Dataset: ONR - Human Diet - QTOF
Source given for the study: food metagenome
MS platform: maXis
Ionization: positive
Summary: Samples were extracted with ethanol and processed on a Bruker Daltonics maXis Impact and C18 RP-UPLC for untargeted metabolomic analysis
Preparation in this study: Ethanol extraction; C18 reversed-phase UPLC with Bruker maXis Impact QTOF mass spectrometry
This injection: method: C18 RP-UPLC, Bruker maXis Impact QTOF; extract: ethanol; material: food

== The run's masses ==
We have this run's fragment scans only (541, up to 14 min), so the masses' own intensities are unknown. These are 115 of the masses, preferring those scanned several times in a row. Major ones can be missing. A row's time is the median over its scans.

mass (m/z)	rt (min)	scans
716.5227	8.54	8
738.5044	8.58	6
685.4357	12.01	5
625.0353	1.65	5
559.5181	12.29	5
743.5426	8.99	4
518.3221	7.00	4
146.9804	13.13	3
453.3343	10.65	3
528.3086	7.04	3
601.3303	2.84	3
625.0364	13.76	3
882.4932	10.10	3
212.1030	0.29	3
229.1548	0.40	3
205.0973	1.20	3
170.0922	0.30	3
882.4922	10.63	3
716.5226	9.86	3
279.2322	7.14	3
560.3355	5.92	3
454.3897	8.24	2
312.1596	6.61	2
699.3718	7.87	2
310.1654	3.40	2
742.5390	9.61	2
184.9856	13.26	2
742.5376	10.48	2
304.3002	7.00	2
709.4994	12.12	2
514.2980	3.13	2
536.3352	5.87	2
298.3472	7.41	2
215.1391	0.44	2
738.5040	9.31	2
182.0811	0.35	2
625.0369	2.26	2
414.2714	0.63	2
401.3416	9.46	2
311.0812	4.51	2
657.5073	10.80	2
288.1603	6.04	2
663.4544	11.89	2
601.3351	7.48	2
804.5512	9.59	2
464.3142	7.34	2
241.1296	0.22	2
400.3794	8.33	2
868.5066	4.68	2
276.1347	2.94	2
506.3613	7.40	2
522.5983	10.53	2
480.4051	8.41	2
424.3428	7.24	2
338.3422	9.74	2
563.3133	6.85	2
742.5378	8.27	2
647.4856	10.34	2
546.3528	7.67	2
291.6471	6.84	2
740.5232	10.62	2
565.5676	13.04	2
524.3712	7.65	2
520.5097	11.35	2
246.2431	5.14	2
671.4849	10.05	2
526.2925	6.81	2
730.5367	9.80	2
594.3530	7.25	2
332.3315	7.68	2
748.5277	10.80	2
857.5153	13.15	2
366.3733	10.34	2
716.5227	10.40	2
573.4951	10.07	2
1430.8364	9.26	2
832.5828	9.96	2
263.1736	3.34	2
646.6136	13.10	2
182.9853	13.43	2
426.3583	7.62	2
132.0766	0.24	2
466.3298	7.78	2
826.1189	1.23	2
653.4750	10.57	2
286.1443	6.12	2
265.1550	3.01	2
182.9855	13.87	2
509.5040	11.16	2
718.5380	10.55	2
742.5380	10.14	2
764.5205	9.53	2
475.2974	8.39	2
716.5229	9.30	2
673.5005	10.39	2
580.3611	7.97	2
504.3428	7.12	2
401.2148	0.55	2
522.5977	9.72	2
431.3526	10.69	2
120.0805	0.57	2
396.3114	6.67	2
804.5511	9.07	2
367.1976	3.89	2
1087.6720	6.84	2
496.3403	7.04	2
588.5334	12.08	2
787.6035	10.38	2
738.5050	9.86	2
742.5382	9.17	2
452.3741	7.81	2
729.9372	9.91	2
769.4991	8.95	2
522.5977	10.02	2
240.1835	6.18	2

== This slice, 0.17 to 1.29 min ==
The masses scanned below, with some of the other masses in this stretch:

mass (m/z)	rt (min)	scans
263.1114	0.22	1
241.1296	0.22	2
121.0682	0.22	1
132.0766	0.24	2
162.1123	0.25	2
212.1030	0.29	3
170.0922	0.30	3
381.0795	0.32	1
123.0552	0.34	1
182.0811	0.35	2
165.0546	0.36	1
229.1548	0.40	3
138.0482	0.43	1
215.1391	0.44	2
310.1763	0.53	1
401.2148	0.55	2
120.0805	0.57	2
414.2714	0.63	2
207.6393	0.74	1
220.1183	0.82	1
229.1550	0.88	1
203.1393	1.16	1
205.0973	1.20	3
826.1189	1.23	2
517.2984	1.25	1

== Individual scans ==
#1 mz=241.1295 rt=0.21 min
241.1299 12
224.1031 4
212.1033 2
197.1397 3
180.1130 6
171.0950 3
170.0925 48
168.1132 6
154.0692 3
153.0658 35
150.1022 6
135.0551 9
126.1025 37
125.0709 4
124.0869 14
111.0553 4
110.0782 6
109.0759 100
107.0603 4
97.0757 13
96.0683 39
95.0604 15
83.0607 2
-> [M+H]+, C10H16N4O3, Cn1cncc1CC(N=C(O)CCN)C(=O)O, Anserine [level 2]. Class: Organic acids and derivatives / Peptidomimetics.
Peak formulas, by exact mass:
- 83.0607 = C4H7N2+ (piece *c1cncn1C)
- 95.0604 = C5H7N2+ (piece *Cc1cncn1C)
- 97.0757 = C5H9N2+ (piece *Cc1cncn1C)
- 107.0603 = C6H7N2+ loss of C4H10N2O3
- 109.0759 = C6H9N2+ loss of C4H8N2O3
- 111.0553 = C5H7N2O+ loss of C5H10N2O2
- 124.0869 = C6H10N3+ loss of C4H7NO3
- 125.0709 = C6H9N2O+ loss of C4H8N2O2
- 126.1025 = C6H12N3+ loss of C4H5NO3
- 135.0551 = C7H7N2O+ loss of C3H10N2O2
- 150.1022 = C8H12N3+ loss of C2H5NO3
- 153.0658 = C7H9N2O2+ (piece *C(Cc1cncn1C)C(=O)O)
- 168.1132 = C8H14N3O+ loss of C2H3NO2
- 170.0925 = C7H12N3O2+ loss of C3H5NO
- 180.1130 = C9H14N3O+ loss of CH3NO2
- 197.1397 = C9H17N4O+ loss of CO2
- 212.1033 = C9H14N3O3+ loss of CH3N
- 224.1031 = C10H14N3O3+ loss of NH3
- 241.1299 = C10H17N4O3+ (precursor)

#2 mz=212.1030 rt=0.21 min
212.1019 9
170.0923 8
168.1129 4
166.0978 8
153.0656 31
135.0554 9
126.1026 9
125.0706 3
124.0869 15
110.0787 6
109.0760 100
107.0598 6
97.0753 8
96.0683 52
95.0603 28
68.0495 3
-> Likely N-Acetyl-3-methylhistidine, CC(=O)NC(Cc1cncn1C)C(=O)O (C9H13N3O3, [M+H]+). Class: Carboxylic acids and derivatives.
Chance of each structure for C9H13N3O3 [M+H]+:
- N-Acetyl-3-methylhistidine, CC(=O)NC(Cc1cncn1C)C(=O)O: 0.78
- N-Acetyl-1-methyl-histidine, CC(=O)NC(Cc1cn(C)cn1)C(=O)O: 0.03
- none of these: 0.19
Peak formulas, by exact mass:
- 95.0603 = C5H7N2+ (piece *Cc1cncn1C)
- 97.0753 = C5H9N2+ (piece *Cc1cncn1C)
- 107.0598 = C6H7N2+ loss of C3H7NO3
- 109.0760 = C6H9N2+ loss of C3H5NO3
- 124.0869 = C6H10N3+ loss of C3H4O3
- 126.1026 = C6H12N3+ loss of C3H2O3
- 135.0554 = C7H7N2O+ loss of C2H7NO2
- 153.0656 = C7H9N2O2+ (piece *C(Cc1cncn1C)C(=O)O)
- 166.0978 = C8H12N3O+ loss of CH2O2
- 168.1129 = C8H14N3O+ loss of CO2
- 170.0923 = C7H12N3O2+ loss of C2H2O
- 212.1019 = C9H14N3O3+ (precursor)

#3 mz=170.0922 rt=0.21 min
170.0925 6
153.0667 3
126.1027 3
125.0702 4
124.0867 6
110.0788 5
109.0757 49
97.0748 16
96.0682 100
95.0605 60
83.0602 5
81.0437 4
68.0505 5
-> Neutral formula C7H11N3O2 ([M+H]+); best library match 3-methylhistidine, SMILES Cn1cncc1CC(N)C(=O)O.
Peak formulas, by exact mass:
- 68.0505 = C4H6N+ loss of C3H6N2O2
- 83.0602 = C4H7N2+ (piece *c1cncn1C)
- 95.0605 = C5H7N2+ (piece *Cc1cncn1C)
- 109.0757 = C6H9N2+ loss of CH3NO2
- 125.0702 = C6H9N2O+ loss of CH3NO
- 126.1027 = C6H12N3+ loss of CO2
- 153.0667 = C7H9N2O2+ loss of NH3
- 170.0925 = C7H12N3O2+ (precursor)

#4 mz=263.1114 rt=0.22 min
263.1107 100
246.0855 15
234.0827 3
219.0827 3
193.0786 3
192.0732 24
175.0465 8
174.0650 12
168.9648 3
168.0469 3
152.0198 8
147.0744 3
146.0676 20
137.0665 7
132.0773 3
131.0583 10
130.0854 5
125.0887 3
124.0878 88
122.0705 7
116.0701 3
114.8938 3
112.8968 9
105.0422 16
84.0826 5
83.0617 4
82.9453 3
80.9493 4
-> Comes out with scan 1, and the two masses fit one molecule, C10H16N4O3, as [M+H]+ there and [M+Na]+ here. [M+Na]+ of C10H16N4O3; best candidate, uncertain: Anserine, Cn1cncc1CC(NC(=O)CCN)C(=O)O.
Chance of each structure for C10H16N4O3 [M+Na]+:
- Anserine, Cn1cncc1CC(NC(=O)CCN)C(=O)O: 0.58
- Balenine, Cn1cnc(CC(NC(=O)CCN)C(=O)O)c1: 0.21
- 2-(3-aminopropanoylamino)-3-(1H-imidazol-5-yl)butanoic acid, CC(c1cnc[nH]1)C(NC(=O)CCN)C(=O)O: 0.04
- none of these: 0.17
Peak formulas, by exact mass:
- 105.0422 = C4H6N2Na+ loss of C6H10N2O3
- 124.0878 = C6H10N3+ loss of C4H6NNaO3
- 130.0854 = C6H12NO2+ loss of C4H4N3NaO
- 131.0583 = C6H8N2Na+ loss of C4H8N2O3
- 246.0855 = C10H13N3NaO3+ loss of NH3
- 263.1107 = C10H16N4NaO3+ (precursor)

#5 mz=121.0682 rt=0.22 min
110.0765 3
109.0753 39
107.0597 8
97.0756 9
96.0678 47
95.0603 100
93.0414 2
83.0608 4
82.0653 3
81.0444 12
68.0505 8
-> No annotation.

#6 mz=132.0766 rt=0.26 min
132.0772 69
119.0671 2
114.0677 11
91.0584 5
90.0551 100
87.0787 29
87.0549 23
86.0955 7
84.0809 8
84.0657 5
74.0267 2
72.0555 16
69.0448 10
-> The ion is C4H10N3O2+. Class: Carboxylic acids and derivatives. Possibly formed in the source.
Peak formulas, by exact mass:
- 69.0448 = C3H5N2+ loss of CH5NO2
- 87.0549 = C3H7N2O+ loss of CH3NO
- 90.0551 = C3H8NO2+ loss of CH2N2
- 132.0772 = C4H10N3O2+ (precursor)

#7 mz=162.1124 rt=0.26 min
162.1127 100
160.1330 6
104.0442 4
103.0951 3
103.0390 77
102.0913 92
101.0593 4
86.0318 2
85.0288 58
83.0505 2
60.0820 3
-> The ion is C7H16NO3+.
Peak formulas, by exact mass:
- 85.0288 = C4H5O2+
- 101.0593 = C5H9O2+ loss of C2H7NO
- 102.0913 = C5H12NO+ loss of C2H4O2
- 103.0390 = C4H7O3+ loss of C3H9N
- 162.1127 = C7H16NO3+ (precursor)

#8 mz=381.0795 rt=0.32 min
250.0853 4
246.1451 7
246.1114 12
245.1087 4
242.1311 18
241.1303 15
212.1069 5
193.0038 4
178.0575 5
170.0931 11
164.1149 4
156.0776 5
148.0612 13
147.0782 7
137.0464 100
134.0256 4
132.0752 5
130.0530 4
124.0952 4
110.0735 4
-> Best ion formula, uncertain: C15H18NaO10+. This scan alone may not settle the call. Much of the strong signal is not assigned to this ion.

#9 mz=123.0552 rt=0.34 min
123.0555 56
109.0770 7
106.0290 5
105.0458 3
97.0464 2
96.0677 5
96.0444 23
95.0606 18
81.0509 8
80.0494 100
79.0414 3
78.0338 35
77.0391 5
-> Likely Nicotinamide, NC(=O)c1cccnc1 (C6H6N2O, [M+H]+). Class: Pyridines and derivatives.
Chance of each structure for C6H6N2O [M+H]+:
- Nicotinamide, NC(=O)c1cccnc1: 0.89
- none of these: 0.11
Peak formulas, by exact mass:
- 78.0338 = C5H4N+ loss of CH3NO
- 80.0494 = C5H6N+ loss of HNCO
- 95.0606 = C5H7N2+ loss of CO
- 96.0444 = C5H6NO+ loss of HCN
- 106.0290 = C6H4NO+ loss of NH3
- 123.0555 = C6H7N2O+ (precursor)

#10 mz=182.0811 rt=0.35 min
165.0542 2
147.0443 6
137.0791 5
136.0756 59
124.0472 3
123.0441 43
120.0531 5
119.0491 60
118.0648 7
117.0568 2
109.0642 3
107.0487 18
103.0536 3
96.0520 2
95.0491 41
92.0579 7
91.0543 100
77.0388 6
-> Neutral formula C9H11NO3 ([M+H]+); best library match Tyrosine, SMILES c1cc(O)ccc1CC(N)C(=O)O.
Peak formulas, by exact mass:
- 77.0388 = C6H5+ phenyl
- 91.0543 = C7H7+ benzyl/tropylium
- 95.0491 = C6H7O+ (piece *c1ccc(O)cc1)
- 103.0536 = C8H7+ loss of CH5NO3
- 107.0487 = C7H7O+ hydroxybenzyl
- 109.0642 = C7H9O+ (piece *Cc1ccc(O)cc1)
- 118.0648 = C8H8N+ loss of CH2O2 + H2O
- 119.0491 = C8H7O+ loss of CH5NO2
- 123.0441 = C7H7O2+ loss of C2H5NO
- 136.0756 = C8H10NO+ tyrosine immonium
- 147.0443 = C9H7O2+ loss of H2O + NH3
- 165.0542 = C9H9O3+ loss of NH3

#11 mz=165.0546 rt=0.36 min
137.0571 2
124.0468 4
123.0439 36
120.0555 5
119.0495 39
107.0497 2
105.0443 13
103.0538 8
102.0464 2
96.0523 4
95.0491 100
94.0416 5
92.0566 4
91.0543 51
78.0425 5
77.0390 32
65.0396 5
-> Elutes with scan 10, and together they fit one molecule, C9H11NO3, as [M+H]+ there and [M+H-NH3]+ here. So this ion is probably C9H9O3+.
Peak formulas, by exact mass:
- 77.0390 = C6H5+ loss of C3H4O3
- 91.0543 = C7H7+ loss of C2H2O3
- 95.0491 = C6H7O+ loss of C3H2O2
- 103.0538 = C8H7+ loss of CH2O3
- 119.0495 = C8H7O+ loss of CH2O2
- 123.0439 = C7H7O2+ loss of C2H2O

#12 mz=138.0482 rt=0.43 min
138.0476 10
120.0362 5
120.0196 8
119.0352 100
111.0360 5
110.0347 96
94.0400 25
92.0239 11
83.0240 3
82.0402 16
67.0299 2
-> No confident match or formula.

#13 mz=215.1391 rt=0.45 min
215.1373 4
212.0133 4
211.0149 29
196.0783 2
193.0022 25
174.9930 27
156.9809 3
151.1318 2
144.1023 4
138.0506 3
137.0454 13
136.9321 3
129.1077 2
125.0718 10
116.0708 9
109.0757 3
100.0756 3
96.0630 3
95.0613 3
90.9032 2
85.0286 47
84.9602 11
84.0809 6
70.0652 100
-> C10H19N2O3+; most likely C10H18N2O3 as [M+H]+. No structure assigned. Class: Carboxylic acids and derivatives.
Peak formulas, by exact mass:
- 70.0652 = C4H8N+ loss of C6H11NO3
- 84.0809 = C5H10N+ loss of C5H9NO3
- 85.0286 = C4H5O2+ loss of C6H14N2O
- 116.0708 = C5H10NO2+ loss of C5H9NO
- 125.0718 = C6H9N2O+ loss of C4H10O2
- 144.1023 = C7H14NO2+ loss of C3H5NO
- 215.1373 = C10H19N2O3+ (precursor)

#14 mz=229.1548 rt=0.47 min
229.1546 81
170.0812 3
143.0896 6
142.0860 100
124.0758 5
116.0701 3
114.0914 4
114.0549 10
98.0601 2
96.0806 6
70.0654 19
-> [M]+ of C11H21N2O3; best candidate, uncertain: Tmap, CC(C(=O)N1CCCC1C(=O)[O-])[N+](C)(C)C.
Chance of each structure:
- Tmap, CC(C(=O)N1CCCC1C(=O)[O-])[N+](C)(C)C as [M]+: 0.69
- C[N+](C)(C)CCC(=O)N1CCCC1C(=O)O as [M]+ (in silico): 0.03
- none of these: 0.28
Peak formulas, by exact mass:
- 70.0654 = C4H8N+ loss of C7H13NO3
- 96.0806 = C6H10N+ loss of C5H11NO3
- 114.0549 = C5H8NO2+ loss of C6H13NO
- 114.0914 = C6H12NO+ loss of C5H9NO2
- 124.0758 = C7H10NO+ loss of C4H11NO2
- 142.0860 = C7H12NO2+ loss of C4H9NO
- 229.1546 = C11H21N2O3+ (precursor)

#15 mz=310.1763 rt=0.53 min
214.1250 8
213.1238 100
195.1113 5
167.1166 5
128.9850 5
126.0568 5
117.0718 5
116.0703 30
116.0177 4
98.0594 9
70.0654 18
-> Likely Pro-Pro-Pro, O=C(O)C1CCCN1C(=O)C1CCCN1C(=O)C1CCCN1 or a close isomer (C15H23N3O4, [M+H]+). Class: Polypeptides.
Peak formulas, by exact mass:
- 70.0654 = C4H8N+
- 98.0594 = C5H8NO+
- 116.0703 = C5H10NO2+ loss of C10H14N2O2
- 213.1238 = C10H17N2O3+ loss of C5H7NO

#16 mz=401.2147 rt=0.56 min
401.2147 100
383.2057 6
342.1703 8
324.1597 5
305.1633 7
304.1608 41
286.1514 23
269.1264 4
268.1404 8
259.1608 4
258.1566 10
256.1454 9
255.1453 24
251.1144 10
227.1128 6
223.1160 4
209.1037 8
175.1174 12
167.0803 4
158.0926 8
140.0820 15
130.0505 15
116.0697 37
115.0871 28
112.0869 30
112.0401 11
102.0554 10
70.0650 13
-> C16H29N6O6+; most likely C16H28N6O6 as [M+H]+. No structure assigned.
Peak formulas, by exact mass:
- 70.0650 = C4H8N+
- 102.0554 = C4H8NO2+
- 112.0401 = C5H6NO2+
- 112.0869 = C5H10N3+
- 115.0871 = C5H11N2O+
- 130.0505 = C5H8NO3+
- 140.0820 = C6H10N3O+
- 158.0926 = C6H12N3O2+
- 167.0803 = C6H9N5O+•
- 209.1037 = C9H13N4O2+ loss of C7H16N2O4
- 251.1144 = C11H15N4O3+ loss of C5H14N2O3
- 255.1453 = C11H19N4O3+ loss of C5H10N2O3
- 256.1454 = C15H18N3O+
- 258.1566 = C10H20N5O3+ loss of C6H9NO3
- 268.1404 = C11H18N5O3+ loss of C5H11NO3
- 286.1514 = C11H20N5O4+ loss of C5H9NO2
- 304.1608 = C11H22N5O5+ loss of C5H7NO
- 401.2147 = C16H29N6O6+ (precursor)

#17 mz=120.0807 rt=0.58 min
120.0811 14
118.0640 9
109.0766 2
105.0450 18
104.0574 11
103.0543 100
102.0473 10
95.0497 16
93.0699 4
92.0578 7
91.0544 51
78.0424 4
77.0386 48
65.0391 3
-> The ion is C8H10N+.
Peak formulas, by exact mass:
- 77.0386 = C6H5+ loss of C2H5N
- 91.0544 = C7H7+ loss of CH3N
- 103.0543 = C8H7+ loss of NH3
- 120.0811 = C8H10N+ (precursor)

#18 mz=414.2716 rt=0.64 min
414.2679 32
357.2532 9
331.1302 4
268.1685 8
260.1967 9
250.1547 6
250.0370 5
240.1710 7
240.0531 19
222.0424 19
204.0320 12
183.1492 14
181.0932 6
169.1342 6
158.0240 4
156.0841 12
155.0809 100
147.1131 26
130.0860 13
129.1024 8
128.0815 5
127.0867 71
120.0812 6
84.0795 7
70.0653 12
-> C19H36N5O5+; most likely C19H35N5O5 as [M+H]+. No structure assigned. Class: Polypeptides.
Chance of each structure for C19H35N5O5 [M+H]+:
- CC(C)CC(NC(=O)C1CCCN1C(=O)CN)C(=O)NC(CCCCN)C(=O)O (in silico): 0.17
- CCC(C)C(NC(=O)C1CCCN1C(=O)CN)C(=O)NC(CCCCN)C(=O)O (in silico): 0.06
- none of these: 0.77
Peak formulas, by exact mass:
- 70.0653 = C4H8N+
- 120.0812 = C8H10N+
- 127.0867 = C6H11N2O+
- 128.0815 = C5H10N3O+
- 129.1024 = C6H13N2O+
- 130.0860 = C6H12NO2+
- 147.1131 = C6H15N2O2+
- 155.0809 = C7H11N2O2+
- 169.1342 = C9H17N2O+
- 181.0932 = C4H13N4O4+
- 183.1492 = C10H19N2O+
- 240.1710 = C12H22N3O2+ loss of C7H14N2O3
- 250.1547 = C13H20N3O2+ loss of C6H16N2O3
- 260.1967 = C12H26N3O3+ loss of C7H10N2O2
- 414.2679 = C19H36N5O5+ (precursor)

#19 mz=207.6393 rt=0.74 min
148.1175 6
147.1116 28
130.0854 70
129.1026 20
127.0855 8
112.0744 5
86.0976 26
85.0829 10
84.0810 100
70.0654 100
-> Unassigned.

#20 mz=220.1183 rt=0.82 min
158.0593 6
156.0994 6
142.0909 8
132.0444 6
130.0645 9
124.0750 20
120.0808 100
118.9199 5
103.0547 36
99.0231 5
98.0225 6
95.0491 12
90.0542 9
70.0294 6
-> Likely pantothenic acid, CC(C)(CO)C(O)C(=O)NCCC(=O)O (C9H17NO5, [M+H]+).
Chance of each structure for C9H17NO5 [M+H]+:
- pantothenic acid, CC(C)(CO)C(O)C(=O)NCCC(=O)O: 0.87
- none of these: 0.13
Peak formulas, by exact mass:
- 70.0294 = C3H4NO+ loss of C6H14O4
- 90.0542 = C3H8NO2+ loss of C6H10O3
- 95.0491 = C6H7O+
- 103.0547 = C8H7+
- 120.0808 = C8H10N+
- 124.0750 = C7H10NO+
- 130.0645 = C9H8N+
- 132.0444 = C8H6NO+

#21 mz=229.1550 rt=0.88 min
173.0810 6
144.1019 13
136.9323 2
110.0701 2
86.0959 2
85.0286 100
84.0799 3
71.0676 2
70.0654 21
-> The ion is C11H21N2O3+. This scan alone may not settle the call.
Peak formulas, by exact mass:
- 70.0654 = C4H8N+ loss of C7H13NO3
- 85.0286 = C4H5O2+ loss of C7H16N2O
- 144.1019 = C7H14NO2+ loss of C4H7NO

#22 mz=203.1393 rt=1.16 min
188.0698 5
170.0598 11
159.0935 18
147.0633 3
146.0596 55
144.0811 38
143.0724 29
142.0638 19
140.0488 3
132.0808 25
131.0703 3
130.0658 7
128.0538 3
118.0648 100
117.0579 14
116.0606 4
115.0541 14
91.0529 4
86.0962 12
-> [M+H]+ of C9H18N2O3; a weak lead is Ala-Leu, CC(C)CC(NC(=O)C(C)N)C(=O)O or something close to it.

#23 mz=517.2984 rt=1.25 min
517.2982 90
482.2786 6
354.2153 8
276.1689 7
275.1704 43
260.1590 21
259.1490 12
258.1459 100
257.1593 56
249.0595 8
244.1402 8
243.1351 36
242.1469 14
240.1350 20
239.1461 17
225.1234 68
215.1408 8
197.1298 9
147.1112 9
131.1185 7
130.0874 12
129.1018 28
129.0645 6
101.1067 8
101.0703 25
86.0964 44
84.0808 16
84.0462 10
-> C22H41N6O8+; most likely C22H40N6O8 as [M+H]+. No structure assigned.
Peak formulas, by exact mass:
- 84.0808 = C5H10N+
- 86.0964 = C5H12N+
- 101.0703 = C4H9N2O+
- 101.1067 = C5H13N2+
- 129.1018 = C6H13N2O+
- 131.1185 = C6H15N2O+
- 225.1234 = C11H17N2O3+
- 239.1461 = C6H19N6O4+
- 240.1350 = C11H18N3O3+
- 242.1469 = C6H20N5O5+
- 243.1351 = C12H15N6+
- 275.1704 = C11H23N4O4+
- 517.2982 = C22H41N6O8+ (precursor)

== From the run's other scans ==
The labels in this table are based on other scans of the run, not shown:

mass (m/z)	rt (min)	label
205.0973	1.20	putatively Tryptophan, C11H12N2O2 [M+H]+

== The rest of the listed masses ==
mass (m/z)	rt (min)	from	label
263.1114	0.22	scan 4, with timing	probably [M+Na]+ of the molecule that gives 241.1296 (putatively Anserine)
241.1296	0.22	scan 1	putatively Anserine, C10H16N4O3 [M+H]+
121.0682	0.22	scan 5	no label
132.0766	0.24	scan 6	C4H10N3O2+
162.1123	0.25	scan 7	C7H16NO3+
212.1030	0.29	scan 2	likely N-Acetyl-3-methylhistidine, C9H13N3O3 [M+H]+
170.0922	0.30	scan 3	putatively 3-methylhistidine, C7H11N3O2 [M+H]+
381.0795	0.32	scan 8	tentatively C15H18NaO10+ (the spectrum may be mixed)
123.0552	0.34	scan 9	likely Nicotinamide, C6H6N2O [M+H]+
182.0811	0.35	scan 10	putatively Tyrosine, C9H11NO3 [M+H]+
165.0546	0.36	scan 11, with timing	probably [M+H-NH3]+ of the molecule that gives 182.0811 (putatively Tyrosine)
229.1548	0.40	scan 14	tentatively Tmap, C11H21N2O3 [M]+
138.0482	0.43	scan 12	no label
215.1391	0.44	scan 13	probably C10H18N2O3 [M+H]+
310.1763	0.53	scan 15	likely Pro-Pro-Pro or an isomer, C15H23N3O4 [M+H]+
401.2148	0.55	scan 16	probably C16H28N6O6 [M+H]+
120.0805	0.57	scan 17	C8H10N+
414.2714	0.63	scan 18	probably C19H35N5O5 [M+H]+
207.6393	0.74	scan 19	no label
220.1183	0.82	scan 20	likely pantothenic acid, C9H17NO5 [M+H]+
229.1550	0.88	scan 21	probably C11H21N2O3+
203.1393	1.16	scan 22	tentatively Ala-Leu or an isomer, C9H18N2O3 [M+H]+
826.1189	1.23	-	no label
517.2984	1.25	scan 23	probably C22H40N6O8 [M+H]+

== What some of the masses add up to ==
- At 0.22 min, 2 masses probably come from one molecule, putatively Anserine (C10H16N4O3): 241.1296 [M+H]+ and 263.1114 [M+Na]+.
- At 0.35 min, 2 masses probably come from one molecule, putatively Tyrosine (C9H11NO3): 182.0811 [M+H]+ and 165.0546 [M+H-NH3]+.